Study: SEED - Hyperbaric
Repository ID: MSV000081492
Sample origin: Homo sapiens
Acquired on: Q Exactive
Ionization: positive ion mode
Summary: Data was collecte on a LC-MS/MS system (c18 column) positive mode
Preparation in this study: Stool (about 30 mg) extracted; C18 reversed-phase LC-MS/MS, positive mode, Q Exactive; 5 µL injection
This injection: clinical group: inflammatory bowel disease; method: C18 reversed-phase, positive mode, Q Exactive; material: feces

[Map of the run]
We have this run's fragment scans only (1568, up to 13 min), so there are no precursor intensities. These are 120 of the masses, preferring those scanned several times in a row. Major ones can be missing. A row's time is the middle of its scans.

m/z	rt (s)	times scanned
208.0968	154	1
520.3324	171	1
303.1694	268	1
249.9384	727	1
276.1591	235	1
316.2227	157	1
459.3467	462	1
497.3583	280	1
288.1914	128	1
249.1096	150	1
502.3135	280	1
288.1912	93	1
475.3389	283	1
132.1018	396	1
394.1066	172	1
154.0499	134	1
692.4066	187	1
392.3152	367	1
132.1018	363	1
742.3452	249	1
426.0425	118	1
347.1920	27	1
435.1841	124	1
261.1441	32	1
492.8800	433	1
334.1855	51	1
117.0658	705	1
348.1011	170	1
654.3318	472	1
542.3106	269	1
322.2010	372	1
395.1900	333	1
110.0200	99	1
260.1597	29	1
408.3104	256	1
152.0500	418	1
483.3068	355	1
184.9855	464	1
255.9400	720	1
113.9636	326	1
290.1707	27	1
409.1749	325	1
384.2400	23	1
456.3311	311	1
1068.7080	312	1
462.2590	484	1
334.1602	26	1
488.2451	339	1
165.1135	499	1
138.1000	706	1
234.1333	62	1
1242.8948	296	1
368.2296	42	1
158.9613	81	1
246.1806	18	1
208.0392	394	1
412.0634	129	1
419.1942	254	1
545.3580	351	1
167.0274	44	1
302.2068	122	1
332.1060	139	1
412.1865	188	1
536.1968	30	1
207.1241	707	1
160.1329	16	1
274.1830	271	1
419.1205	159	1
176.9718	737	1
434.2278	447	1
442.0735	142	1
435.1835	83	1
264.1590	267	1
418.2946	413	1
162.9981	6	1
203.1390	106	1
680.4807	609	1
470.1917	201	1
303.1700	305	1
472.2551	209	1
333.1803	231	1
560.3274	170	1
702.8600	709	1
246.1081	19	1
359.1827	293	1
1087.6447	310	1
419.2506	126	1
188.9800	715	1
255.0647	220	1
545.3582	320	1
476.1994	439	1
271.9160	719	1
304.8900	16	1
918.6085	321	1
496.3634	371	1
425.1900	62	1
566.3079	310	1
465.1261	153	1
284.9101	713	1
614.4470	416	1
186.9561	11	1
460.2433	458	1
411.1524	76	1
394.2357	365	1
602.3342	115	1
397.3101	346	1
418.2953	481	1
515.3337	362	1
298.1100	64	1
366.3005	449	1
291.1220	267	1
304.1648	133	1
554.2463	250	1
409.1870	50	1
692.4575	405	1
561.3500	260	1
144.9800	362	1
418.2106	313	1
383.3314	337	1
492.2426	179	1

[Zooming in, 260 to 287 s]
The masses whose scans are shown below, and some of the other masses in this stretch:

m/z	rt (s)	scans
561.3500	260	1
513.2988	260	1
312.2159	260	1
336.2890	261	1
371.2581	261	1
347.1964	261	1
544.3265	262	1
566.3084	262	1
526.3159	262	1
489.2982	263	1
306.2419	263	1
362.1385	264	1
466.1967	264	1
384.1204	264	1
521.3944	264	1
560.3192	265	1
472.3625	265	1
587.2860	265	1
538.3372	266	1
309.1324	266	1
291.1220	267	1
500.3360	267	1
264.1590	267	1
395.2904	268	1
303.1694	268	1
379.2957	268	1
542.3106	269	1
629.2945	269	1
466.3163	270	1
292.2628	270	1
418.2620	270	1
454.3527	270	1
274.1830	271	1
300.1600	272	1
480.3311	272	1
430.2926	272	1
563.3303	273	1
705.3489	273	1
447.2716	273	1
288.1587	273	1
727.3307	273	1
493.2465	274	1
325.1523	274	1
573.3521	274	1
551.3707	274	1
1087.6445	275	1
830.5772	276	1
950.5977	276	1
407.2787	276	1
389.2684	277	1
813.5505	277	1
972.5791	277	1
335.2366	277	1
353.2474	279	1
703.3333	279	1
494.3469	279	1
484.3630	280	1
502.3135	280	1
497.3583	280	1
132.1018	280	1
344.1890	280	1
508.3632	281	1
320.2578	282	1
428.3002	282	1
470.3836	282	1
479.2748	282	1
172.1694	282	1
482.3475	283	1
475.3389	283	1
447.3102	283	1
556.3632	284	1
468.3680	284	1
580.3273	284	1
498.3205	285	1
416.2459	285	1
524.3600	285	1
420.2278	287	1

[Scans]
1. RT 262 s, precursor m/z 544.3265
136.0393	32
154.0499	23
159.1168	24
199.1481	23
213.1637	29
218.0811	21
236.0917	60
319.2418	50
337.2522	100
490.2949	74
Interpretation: Assigned product ions: 490.2949 C31H40NO4+, 337.2522 C24H33O+, 319.2418 C24H31+, 236.0917 C12H14NO4+, 213.1637 C16H21+, 136.0393 C7H6NO2+. Ion C31H46NO7+, likely [M+H]+ of C31H45NO7; structure open.
Ranked candidates for C31H45NO7 [M+H]+: 0.17 CC(CCC(=O)Nc1ccc(O)c(C(=O)O)c1)C1CCC2C3C(O)CC4CC(O)CCC4(C)C3CC(O)C12C (in silico); 0.83 not listed

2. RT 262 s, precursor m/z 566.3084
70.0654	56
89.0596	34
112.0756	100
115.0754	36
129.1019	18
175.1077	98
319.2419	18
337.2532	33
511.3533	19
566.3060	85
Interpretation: Elutes with scan 1, and together they fit one molecule, C31H45NO7, as [M+H]+ there and [M+Na]+ here. So this ion is probably C31H45NNaO7+.

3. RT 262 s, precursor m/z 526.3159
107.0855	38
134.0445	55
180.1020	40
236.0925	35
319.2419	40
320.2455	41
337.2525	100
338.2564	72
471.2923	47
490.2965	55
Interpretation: Best ion formula, uncertain: C31H44NO6+. Another ion of the same compound would help confirm this.

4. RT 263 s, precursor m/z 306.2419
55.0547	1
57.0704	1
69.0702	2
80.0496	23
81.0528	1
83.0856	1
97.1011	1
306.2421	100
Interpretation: Assigned ions: 83.0856 C6H11+, 80.0496 C5H6N+, 69.0702 C5H9+. Ion formula C19H32NO2+; adduct and structure open.

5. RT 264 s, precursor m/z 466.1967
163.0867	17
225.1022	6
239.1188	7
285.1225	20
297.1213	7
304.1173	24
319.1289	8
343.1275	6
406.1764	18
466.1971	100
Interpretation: Assigned ions: 406.1764 C23H24N3O4+, 319.1289 C16H19N2O5+, 304.1173 C16H18NO5+, 285.1225 C16H17N2O3+, 239.1188 C15H15N2O+, 163.0867 C9H11N2O+. Ion C25H28N3O6+, likely [M+H]+ of C25H27N3O6; structure open. Likely class: Tetrapyrroles and derivatives.
Ranked candidates for C25H27N3O6 [M+H]+: 0.29 Uroerythrin, C=CC1=C(C)C(=O)N=C1C=c1[nH]c(=Cc2[nH]c(O)c(C)c2CCC(=O)O)c(CCC(=O)O)c1C; 0.25 C=CC1=C(C)C(=Cc2[nH]c(C=C3NC(=O)C(C)=C3CCC(=O)O)c(CCC(=O)O)c2C)NC1=O; 0.46 not listed

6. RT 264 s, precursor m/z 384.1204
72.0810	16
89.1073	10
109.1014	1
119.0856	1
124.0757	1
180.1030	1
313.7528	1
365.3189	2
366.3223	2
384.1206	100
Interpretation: Likely CC(=O)Oc1ccc(C(c2ccc(OC(C)=O)cc2)c2ccccn2)cc1 (C22H19NO4, [M+Na]+). Likely class: Benzene and substituted derivatives. Another ion of the same compound would help confirm this.

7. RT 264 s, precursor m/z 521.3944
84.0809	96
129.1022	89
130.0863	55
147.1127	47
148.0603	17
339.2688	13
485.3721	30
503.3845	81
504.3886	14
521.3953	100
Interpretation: Fragment formulas: 129.1022 C6H13N2O+, 84.0809 C5H10N+. Ion C30H53N2O5+, likely [M+H]+ of C30H52N2O5; structure open.

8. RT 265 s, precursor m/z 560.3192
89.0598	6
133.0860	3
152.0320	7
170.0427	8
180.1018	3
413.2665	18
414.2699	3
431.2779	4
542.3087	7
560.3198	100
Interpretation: Likely Glu-CA, CC(CCC(=O)NC(CCC(=O)O)C(=O)O)C1CCC2C3C(O)CC4CC(O)CCC4(C)C3CC(O)C12C or a close isomer (C29H47NO8, [M+Na]+).
Ranked candidates for C29H47NO8 [M+Na]+: 0.14 Glu-CA, CC(CCC(=O)NC(CCC(=O)O)C(=O)O)C1CCC2C3C(O)CC4CC(O)CCC4(C)C3CC(O)C12C; 0.04 Glu-aMCA, CC(CCC(=O)NC(CCC(=O)O)C(=O)O)C1CCC2C3C(O)C(O)C4CC(O)CCC4(C)C3CCC12C (in silico); 0.82 not listed

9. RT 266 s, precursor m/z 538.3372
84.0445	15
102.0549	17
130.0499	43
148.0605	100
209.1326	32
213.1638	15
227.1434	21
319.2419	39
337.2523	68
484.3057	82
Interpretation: Appears at about the same time as scan 8, and the two masses fit one molecule, C29H47NO8, as [M+Na]+ there and [M+H]+ here. Assigned product ions: 484.3057 C29H42NO5+, 148.0605 C5H10NO4+. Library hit: Glu-CA; C29H47NO8; [M+H]+; N(C(=O)CCC(C)C1CCC2C3C(O)CC4CC(O)CCC4(C)C3CC(O)C12C)C(CCC(=O)O)C(=O)O.

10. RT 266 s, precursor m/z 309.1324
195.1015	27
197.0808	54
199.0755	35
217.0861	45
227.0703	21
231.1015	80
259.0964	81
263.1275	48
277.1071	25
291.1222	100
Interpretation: Fragment formulas: 291.1222 C16H19O5+, 259.0964 C15H15O4+. Ion C16H21O6+, likely [M+H]+ of C16H20O6; structure open.

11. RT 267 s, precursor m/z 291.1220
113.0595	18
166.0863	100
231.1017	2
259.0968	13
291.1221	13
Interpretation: Best ion formula, uncertain: C16H19O5+. Another ion of the same compound would help confirm this. Some main peaks are unassigned, so the spectrum may be mixed.

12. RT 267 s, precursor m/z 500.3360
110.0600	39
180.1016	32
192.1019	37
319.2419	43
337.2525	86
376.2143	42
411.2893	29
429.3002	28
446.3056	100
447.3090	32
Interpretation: [M+H]+ of C30H45NO5; a weak lead is CC(CCC(=O)Nc1ccc(O)cc1)C1CCC2C3C(O)CC4CC(O)CCC4(C)C3CC(O)C12C or something close to it. Likely class: Steroids and steroid derivatives.
Ranked candidates for C30H45NO5 [M+H]+: 0.18 CC(CCC(=O)Nc1ccc(O)cc1)C1CCC2C3C(O)CC4CC(O)CCC4(C)C3CC(O)C12C; 0.03 CC(CCC(=O)Nc1ccccc1O)C1CCC2C3C(O)CC4CC(O)CCC4(C)C3CC(O)C12C (in silico); 0.79 not listed

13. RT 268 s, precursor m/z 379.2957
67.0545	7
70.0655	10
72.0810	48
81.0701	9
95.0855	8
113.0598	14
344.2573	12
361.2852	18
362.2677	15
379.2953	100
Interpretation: Ion C22H39N2O3+, likely [M+H]+ of C22H38N2O3; structure open.

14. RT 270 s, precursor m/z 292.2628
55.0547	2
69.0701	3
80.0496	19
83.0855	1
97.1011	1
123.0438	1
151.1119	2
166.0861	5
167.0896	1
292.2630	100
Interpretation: Fragment formulas: 80.0496 C5H6N+, 69.0701 C5H9+. Ion C19H34NO+, likely [M]+ of C19H34NO; structure open.
Ranked candidates for C19H34NO [M]+: 0.14 1-pyridin-1-ium-1-yltetradecan-2-ol, CCCCCCCCCCCCC(O)C[n+]1ccccc1; 0.03 OCCCCCCCCCCCCCC[n+]1ccccc1 (in silico); 0.03 CCCCCCCCCCCC(O)CC[n+]1ccccc1 (in silico); 0.80 not listed

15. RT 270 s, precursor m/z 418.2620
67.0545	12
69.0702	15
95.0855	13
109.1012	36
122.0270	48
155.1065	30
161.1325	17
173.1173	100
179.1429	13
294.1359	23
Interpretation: Fragment formulas: 173.1173 C9H17O3+, 122.0270 C3H8NO2S+, 109.1012 C8H13+. Ion C21H40NO5S+, likely [M+H]+ of C21H39NO5S; structure open. Likely class: Fatty Acyls.

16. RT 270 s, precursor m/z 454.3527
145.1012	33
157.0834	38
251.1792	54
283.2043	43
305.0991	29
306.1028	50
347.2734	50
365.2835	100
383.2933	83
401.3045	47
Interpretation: Ion C26H48NO5+, likely [M+NH4]+ of C26H44O5; structure open.

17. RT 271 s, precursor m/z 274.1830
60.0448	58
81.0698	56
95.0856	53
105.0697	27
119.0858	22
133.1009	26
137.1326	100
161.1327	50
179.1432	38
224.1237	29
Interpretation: Ion formula C14H28NO2S+; adduct and structure open.

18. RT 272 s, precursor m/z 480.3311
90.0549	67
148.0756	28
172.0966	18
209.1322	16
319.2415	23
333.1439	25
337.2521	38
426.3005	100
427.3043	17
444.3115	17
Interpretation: [M+H]+ of C27H45NO6: Ala-CA, CC(NC(=O)CCC(C)C1CCC2C3C(O)CC4CC(O)CCC4(C)C3CC(O)C12C)C(=O)O, or an isomer much like it. Likely class: Steroids and steroid derivatives.
Ranked candidates for C27H45NO6 [M+H]+: 0.17 Ala-CA, CC(NC(=O)CCC(C)C1CCC2C3C(O)CC4CC(O)CCC4(C)C3CC(O)C12C)C(=O)O; 0.03 CC(CCC(=O)NCCC(=O)O)C1CCC2C3C(O)CC4CC(O)CCC4(C)C3CC(O)C12C; 0.80 not listed

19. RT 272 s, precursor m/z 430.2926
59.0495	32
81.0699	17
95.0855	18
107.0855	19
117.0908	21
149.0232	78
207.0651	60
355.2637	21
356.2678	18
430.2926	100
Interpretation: Ion formula C24H41NNaO4+; adduct and structure open. Another ion of the same compound would help confirm this.

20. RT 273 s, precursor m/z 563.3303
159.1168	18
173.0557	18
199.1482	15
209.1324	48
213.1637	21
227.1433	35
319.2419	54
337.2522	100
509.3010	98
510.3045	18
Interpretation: Best ion formula, uncertain: C28H48N2NaO8+. A better scan would help confirm this.

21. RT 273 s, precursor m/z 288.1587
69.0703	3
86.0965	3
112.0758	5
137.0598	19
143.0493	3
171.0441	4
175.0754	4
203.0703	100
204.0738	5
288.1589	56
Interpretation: Ion formula C17H22NO3+; adduct and structure open.

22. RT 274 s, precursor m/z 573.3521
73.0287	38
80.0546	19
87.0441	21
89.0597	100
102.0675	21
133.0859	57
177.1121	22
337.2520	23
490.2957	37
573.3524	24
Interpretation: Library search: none. Candidate ion formulas, none certain: C32H49N2O7+ 0.16. Low-mass fragments fit 133.0859 C6H13O3+, 89.0597 C4H9O2+, 87.0441 C4H7O2+, 73.0287 C3H5O2+.

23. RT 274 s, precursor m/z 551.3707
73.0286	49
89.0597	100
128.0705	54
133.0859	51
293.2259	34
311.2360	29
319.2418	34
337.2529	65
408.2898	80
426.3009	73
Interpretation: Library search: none. No confident formula. Low-mass fragments fit 133.0859 C6H13O3+, 128.0705 C6H10NO2+, 89.0597 C4H9O2+, 73.0286 C3H5O2+.

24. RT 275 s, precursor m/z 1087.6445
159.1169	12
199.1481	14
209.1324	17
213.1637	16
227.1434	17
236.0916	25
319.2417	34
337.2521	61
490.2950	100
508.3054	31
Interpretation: Ion formula C62H91N2O14+; adduct and structure open.
Ranked candidates for C31H45NO7 [2M+H]+: 0.14 CC(CCC(=O)Nc1ccc(O)c(C(=O)O)c1)C1CCC2C3C(O)CC4CC(O)CCC4(C)C3CC(O)C12C (in silico); 0.86 not listed

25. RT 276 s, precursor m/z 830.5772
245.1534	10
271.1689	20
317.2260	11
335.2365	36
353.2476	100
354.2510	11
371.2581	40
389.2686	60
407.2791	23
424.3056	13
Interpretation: Ion formula C48H80NO10+; adduct and structure open. Another ion of the same compound would help confirm this.

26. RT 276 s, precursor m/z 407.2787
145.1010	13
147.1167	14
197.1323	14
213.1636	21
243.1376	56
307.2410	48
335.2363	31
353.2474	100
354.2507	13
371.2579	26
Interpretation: Neutral formula C24H38O5 ([M+H]+); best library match 3-alpha-7-beta-12-keto, SMILES C(CC(C)C1CCC2C3C(O)CC4CC(O)CCC4(C)C3CC(=O)C12C)C(=O)O.

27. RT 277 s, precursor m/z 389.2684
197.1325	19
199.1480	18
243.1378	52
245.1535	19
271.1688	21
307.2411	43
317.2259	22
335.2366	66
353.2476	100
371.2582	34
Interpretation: Appears at about the same time as scan 26, and the two masses fit one molecule, C24H38O5, as [M+H]+ there and [M+H-H2O]+ here. The ion is then C24H37O4+.

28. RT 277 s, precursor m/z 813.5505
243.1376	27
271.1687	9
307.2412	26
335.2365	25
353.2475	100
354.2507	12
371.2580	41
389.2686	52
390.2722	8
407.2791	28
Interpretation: Appears at about the same time as scan 26, and together they fit one molecule, C24H38O5, as [M+H]+ there and [2M+H]+ here. The ion is then C48H77O10+.

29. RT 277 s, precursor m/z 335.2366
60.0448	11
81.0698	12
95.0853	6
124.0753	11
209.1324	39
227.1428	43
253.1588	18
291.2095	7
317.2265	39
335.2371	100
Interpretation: Fragment formulas: 317.2265 C24H29+, 227.1428 C16H19O+, 209.1324 C16H17+. Best ion formula, uncertain: C24H31O+.

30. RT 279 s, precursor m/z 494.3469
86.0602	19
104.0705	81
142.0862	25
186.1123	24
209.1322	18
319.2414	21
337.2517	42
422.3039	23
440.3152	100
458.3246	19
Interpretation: Peaks explained: 440.3152 C28H42NO3+, 104.0705 C4H10NO2+. Ion C28H48NO6+, likely [M+H]+ of C28H47NO6; structure open. Likely class: Steroids and steroid derivatives.
Ranked candidates for C28H47NO6 [M+H]+: 0.05 CCOC(=O)CNC(=O)CCC(C)C1CCC2C3C(O)CC4CC(O)CCC4(C)C3CC(O)C12C; 0.05 CC(CCC(=O)NCCCC(=O)O)C1CCC2C3C(O)CC4CC(O)CCC4(C)C3CC(O)C12C (in silico); 0.90 not listed

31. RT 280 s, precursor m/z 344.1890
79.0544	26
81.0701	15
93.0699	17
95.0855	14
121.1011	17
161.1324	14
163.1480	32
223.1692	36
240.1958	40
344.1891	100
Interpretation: Peaks explained: 240.1958 C14H26NO2+, 223.1692 C14H23O2+, 163.1480 C12H19+, 121.1011 C9H13+, 93.0699 C7H9+, 79.0544 C6H7+. Best ion formula, uncertain: C17H30NO4S+.

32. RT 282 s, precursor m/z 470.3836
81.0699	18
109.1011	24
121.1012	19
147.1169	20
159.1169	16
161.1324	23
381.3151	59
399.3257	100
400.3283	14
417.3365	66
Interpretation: Ion C27H52NO5+, likely [M+NH4]+ of C27H48O5; structure open.
Ranked candidates for C27H48O5 [M+NH4]+: 0.14 5beta-Bufol, CC(CCCC(C)(O)CO)C1CCC2C3C(O)CC4CC(O)CCC4(C)C3CC(O)C12C; 0.08 5b-Cholestane-3a,7a,12a,24,25-pentol, CC(CCC(O)C(C)(C)O)C1CCC2C3C(O)CC4CC(O)CCC4(C)C3CC(O)C12C; 0.05 5b-Cholestane-3a,7a,12a,23R,25-pentol, CC(CC(O)CC(C)(C)O)C1CCC2C3C(O)CC4CC(O)CCC4(C)C3CC(O)C12C; 0.04 5beta-cholestane-3alpha,7alpha,12alpha,24,26-pentol, CC(CO)C(O)CCC(C)C1CCC2C3C(O)CC4CC(O)CCC4(C)C3CC(O)C12C; 0.69 not listed

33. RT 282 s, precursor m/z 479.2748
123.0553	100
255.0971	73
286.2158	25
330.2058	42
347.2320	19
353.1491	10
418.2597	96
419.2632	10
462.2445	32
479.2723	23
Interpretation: Fragment formulas: 418.2597 C24H36NO5+, 330.2058 C20H28NO3+, 255.0971 C11H15N2O5+, 123.0553 C6H7N2O+. Ion formula C25H39N2O7+; adduct and structure open.

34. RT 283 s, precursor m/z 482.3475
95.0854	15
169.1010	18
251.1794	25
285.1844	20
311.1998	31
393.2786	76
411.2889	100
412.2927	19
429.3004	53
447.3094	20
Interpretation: Ion C27H48NO6+, likely [M+NH4]+ of C27H44O6; structure open.

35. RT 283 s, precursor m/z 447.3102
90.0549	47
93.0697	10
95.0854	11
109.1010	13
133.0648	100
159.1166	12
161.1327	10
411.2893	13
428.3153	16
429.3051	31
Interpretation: Ion formula C27H43O5+; adduct and structure open.
Ranked candidates for C27H42O5 [M+H]+: 0.08 CC1CCC2(OC1)OC1CC3C4CCC5CC(O)CCC5(C)C4C(=O)C(O)C3(C)C1C2C; 0.04 CC1CCC2(OC1)OC1CC3C4CCC5CC(O)C(O)CC5(C)C4CC(=O)C3(C)C1C2C; 0.88 not listed

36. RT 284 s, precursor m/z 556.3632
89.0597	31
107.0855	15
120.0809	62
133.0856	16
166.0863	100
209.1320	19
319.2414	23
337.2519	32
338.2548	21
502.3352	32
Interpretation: [M+H]+ of C33H49NO6: Phe-CA, CC(CCC(=O)NC(Cc1ccccc1)C(=O)O)C1CCC2C3C(O)CC4CC(O)CCC4(C)C3CC(O)C12C, or an isomer much like it.
Ranked candidates for C33H49NO6 [M+H]+: 0.39 Phe-CA, CC(CCC(=O)NC(Cc1ccccc1)C(=O)O)C1CCC2C3C(O)CC4CC(O)CCC4(C)C3CC(O)C12C; 0.61 not listed

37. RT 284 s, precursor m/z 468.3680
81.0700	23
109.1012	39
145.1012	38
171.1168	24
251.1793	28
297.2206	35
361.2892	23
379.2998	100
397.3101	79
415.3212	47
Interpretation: Assigned ions: 415.3212 C27H43O3+, 397.3101 C27H41O2+, 379.2998 C27H39O+, 251.1793 C19H23+, 145.1012 C11H13+, 109.1012 C8H13+. Ion C27H50NO5+, likely [M+NH4]+ of C27H46O5; structure open. Likely class: Steroids and steroid derivatives.

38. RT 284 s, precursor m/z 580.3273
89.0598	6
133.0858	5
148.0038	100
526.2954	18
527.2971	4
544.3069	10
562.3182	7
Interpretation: [M+Na]+ of C29H51NO7S; a weak lead is CC(CCCC(C)C1CCC2C3C(O)CC4CC(O)CCC4(C)C3CC(O)C12C)C(=O)NCCS(=O)(=O)O or something close to it.

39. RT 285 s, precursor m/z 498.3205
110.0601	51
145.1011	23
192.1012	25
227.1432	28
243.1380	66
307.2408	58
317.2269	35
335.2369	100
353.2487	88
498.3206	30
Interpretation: Best ion formula, uncertain: C30H44NO5+.

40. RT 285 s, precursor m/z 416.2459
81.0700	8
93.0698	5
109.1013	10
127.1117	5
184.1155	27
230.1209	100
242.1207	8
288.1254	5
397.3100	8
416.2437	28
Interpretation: Formula C21H37NO5S ([M+H]+), rings plus double bonds: 4. No structure assigned.

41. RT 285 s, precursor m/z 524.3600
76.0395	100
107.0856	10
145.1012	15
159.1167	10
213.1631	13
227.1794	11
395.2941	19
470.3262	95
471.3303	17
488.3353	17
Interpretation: C29H50NO7+ fits the precursor's mass; [M+H]+ of C29H49NO7. Structure not assigned.

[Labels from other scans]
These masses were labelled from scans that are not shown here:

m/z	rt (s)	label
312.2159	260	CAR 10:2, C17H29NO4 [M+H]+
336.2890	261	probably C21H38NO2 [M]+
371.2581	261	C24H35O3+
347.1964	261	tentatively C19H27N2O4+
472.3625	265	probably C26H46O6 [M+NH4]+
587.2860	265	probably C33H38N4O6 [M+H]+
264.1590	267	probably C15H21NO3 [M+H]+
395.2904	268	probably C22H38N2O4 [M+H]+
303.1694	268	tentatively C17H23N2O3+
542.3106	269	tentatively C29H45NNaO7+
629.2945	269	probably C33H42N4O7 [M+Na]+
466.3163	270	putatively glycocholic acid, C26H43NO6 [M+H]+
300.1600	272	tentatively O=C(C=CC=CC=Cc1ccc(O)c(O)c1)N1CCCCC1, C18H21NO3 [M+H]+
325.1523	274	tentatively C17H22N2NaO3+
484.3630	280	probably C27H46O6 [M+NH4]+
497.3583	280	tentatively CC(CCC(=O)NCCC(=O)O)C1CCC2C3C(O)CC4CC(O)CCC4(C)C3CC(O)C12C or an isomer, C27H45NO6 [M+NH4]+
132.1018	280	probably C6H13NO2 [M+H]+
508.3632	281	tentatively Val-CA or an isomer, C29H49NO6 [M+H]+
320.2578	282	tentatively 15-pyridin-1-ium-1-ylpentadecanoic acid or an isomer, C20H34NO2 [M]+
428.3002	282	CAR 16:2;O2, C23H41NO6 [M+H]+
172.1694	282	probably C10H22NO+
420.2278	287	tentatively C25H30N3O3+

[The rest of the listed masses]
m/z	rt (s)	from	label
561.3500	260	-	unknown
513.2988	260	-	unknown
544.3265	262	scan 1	probably C31H45NO7 [M+H]+
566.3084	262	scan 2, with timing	probably [M+Na]+ of the molecule that gives 544.3265 (C31H45NO7)
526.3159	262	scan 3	tentatively C31H44NO6+
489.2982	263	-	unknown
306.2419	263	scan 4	C19H32NO2+
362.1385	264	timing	probably [M+H]+ of the molecule that gives 384.1204 (C22H19NO4)
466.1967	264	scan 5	probably C25H27N3O6 [M+H]+
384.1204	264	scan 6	likely CC(=O)Oc1ccc(C(c2ccc(OC(C)=O)cc2)c2ccccn2)cc1, C22H19NO4 [M+Na]+
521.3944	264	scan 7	probably C30H52N2O5 [M+H]+
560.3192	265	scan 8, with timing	probably [M+Na]+ of the molecule that gives 538.3372 (putatively Glu-CA)
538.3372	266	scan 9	putatively Glu-CA, C29H47NO8 [M+H]+
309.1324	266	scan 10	probably C16H20O6 [M+H]+
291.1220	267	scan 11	tentatively C16H19O5+ (the spectrum may be mixed)
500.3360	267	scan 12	tentatively CC(CCC(=O)Nc1ccc(O)cc1)C1CCC2C3C(O)CC4CC(O)CCC4(C)C3CC(O)C12C or an isomer, C30H45NO5 [M+H]+
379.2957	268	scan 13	probably C22H38N2O3 [M+H]+
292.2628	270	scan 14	probably C19H34NO [M]+
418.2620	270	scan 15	probably C21H39NO5S [M+H]+
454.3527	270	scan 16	probably C26H44O5 [M+NH4]+
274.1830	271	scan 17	C14H28NO2S+
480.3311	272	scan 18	Ala-CA or an isomer, C27H45NO6 [M+H]+
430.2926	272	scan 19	probably C24H41NNaO4+
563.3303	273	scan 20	tentatively C28H48N2NaO8+
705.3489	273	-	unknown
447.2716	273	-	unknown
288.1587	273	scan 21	C17H22NO3+
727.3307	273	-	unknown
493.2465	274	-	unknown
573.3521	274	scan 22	unknown
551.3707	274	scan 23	unknown
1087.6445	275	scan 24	C62H91N2O14+
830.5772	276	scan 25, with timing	probably [2M+NH4]+ of the molecule that gives 407.2787 (putatively 3-alpha-7-beta-12-keto)
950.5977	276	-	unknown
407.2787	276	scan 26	putatively 3-alpha-7-beta-12-keto, C24H38O5 [M+H]+
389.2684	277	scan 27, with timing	probably [M+H-H2O]+ of the molecule that gives 407.2787 (putatively 3-alpha-7-beta-12-keto)
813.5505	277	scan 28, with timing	probably [2M+H]+ of the molecule that gives 407.2787 (putatively 3-alpha-7-beta-12-keto)
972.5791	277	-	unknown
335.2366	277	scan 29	tentatively C24H31O+
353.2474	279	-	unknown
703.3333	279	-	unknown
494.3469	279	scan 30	probably C28H47NO6 [M+H]+
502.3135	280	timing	probably [M+Na]+ of the molecule that gives 497.3583 (C27H45NO6)
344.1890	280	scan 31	tentatively C17H30NO4S+
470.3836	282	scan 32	probably C27H48O5 [M+NH4]+
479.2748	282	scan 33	C25H39N2O7+
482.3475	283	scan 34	probably C27H44O6 [M+NH4]+
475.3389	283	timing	probably [M+Na]+ of the molecule that gives 470.3836 (C27H48O5)
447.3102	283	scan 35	C27H43O5+
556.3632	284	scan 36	Phe-CA or an isomer, C33H49NO6 [M+H]+
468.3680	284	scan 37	probably C27H46O5 [M+NH4]+
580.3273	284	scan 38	tentatively CC(CCCC(C)C1CCC2C3C(O)CC4CC(O)CCC4(C)C3CC(O)C12C)C(=O)NCCS(=O)(=O)O or an isomer, C29H51NO7S [M+Na]+
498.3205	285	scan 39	tentatively C30H44NO5+
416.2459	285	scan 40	probably C21H37NO5S [M+H]+
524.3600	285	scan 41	probably C29H49NO7 [M+H]+

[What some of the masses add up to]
- At 262 s, 2 masses probably come from one molecule, C31H45NO7: 544.3265 [M+H]+ and 566.3084 [M+Na]+.
- At 264 s, 2 masses probably come from one molecule, likely CC(=O)Oc1ccc(C(c2ccc(OC(C)=O)cc2)c2ccccn2)cc1 (C22H19NO4): 384.1204 [M+Na]+ and 362.1385 [M+H]+.
- At 266 s, 2 masses probably come from one molecule, putatively Glu-CA (C29H47NO8): 538.3372 [M+H]+ and 560.3192 [M+Na]+.
- At 276 s, 4 masses probably come from one molecule, putatively 3-alpha-7-beta-12-keto (C24H38O5): 407.2787 [M+H]+, 389.2684 [M+H-H2O]+, 813.5505 [2M+H]+ and 830.5772 [2M+NH4]+.
- At 280 s, 2 masses probably come from one molecule, tentatively CC(CCC(=O)NCCC(=O)O)C1CCC2C3C(O)CC4CC(O)CCC4(C)C3CC(O)C12C or an isomer (C27H45NO6): 497.3583 [M+NH4]+ and 502.3135 [M+Na]+.
- At 282 s, 2 masses probably come from one molecule, C27H48O5: 470.3836 [M+NH4]+ and 475.3389 [M+Na]+.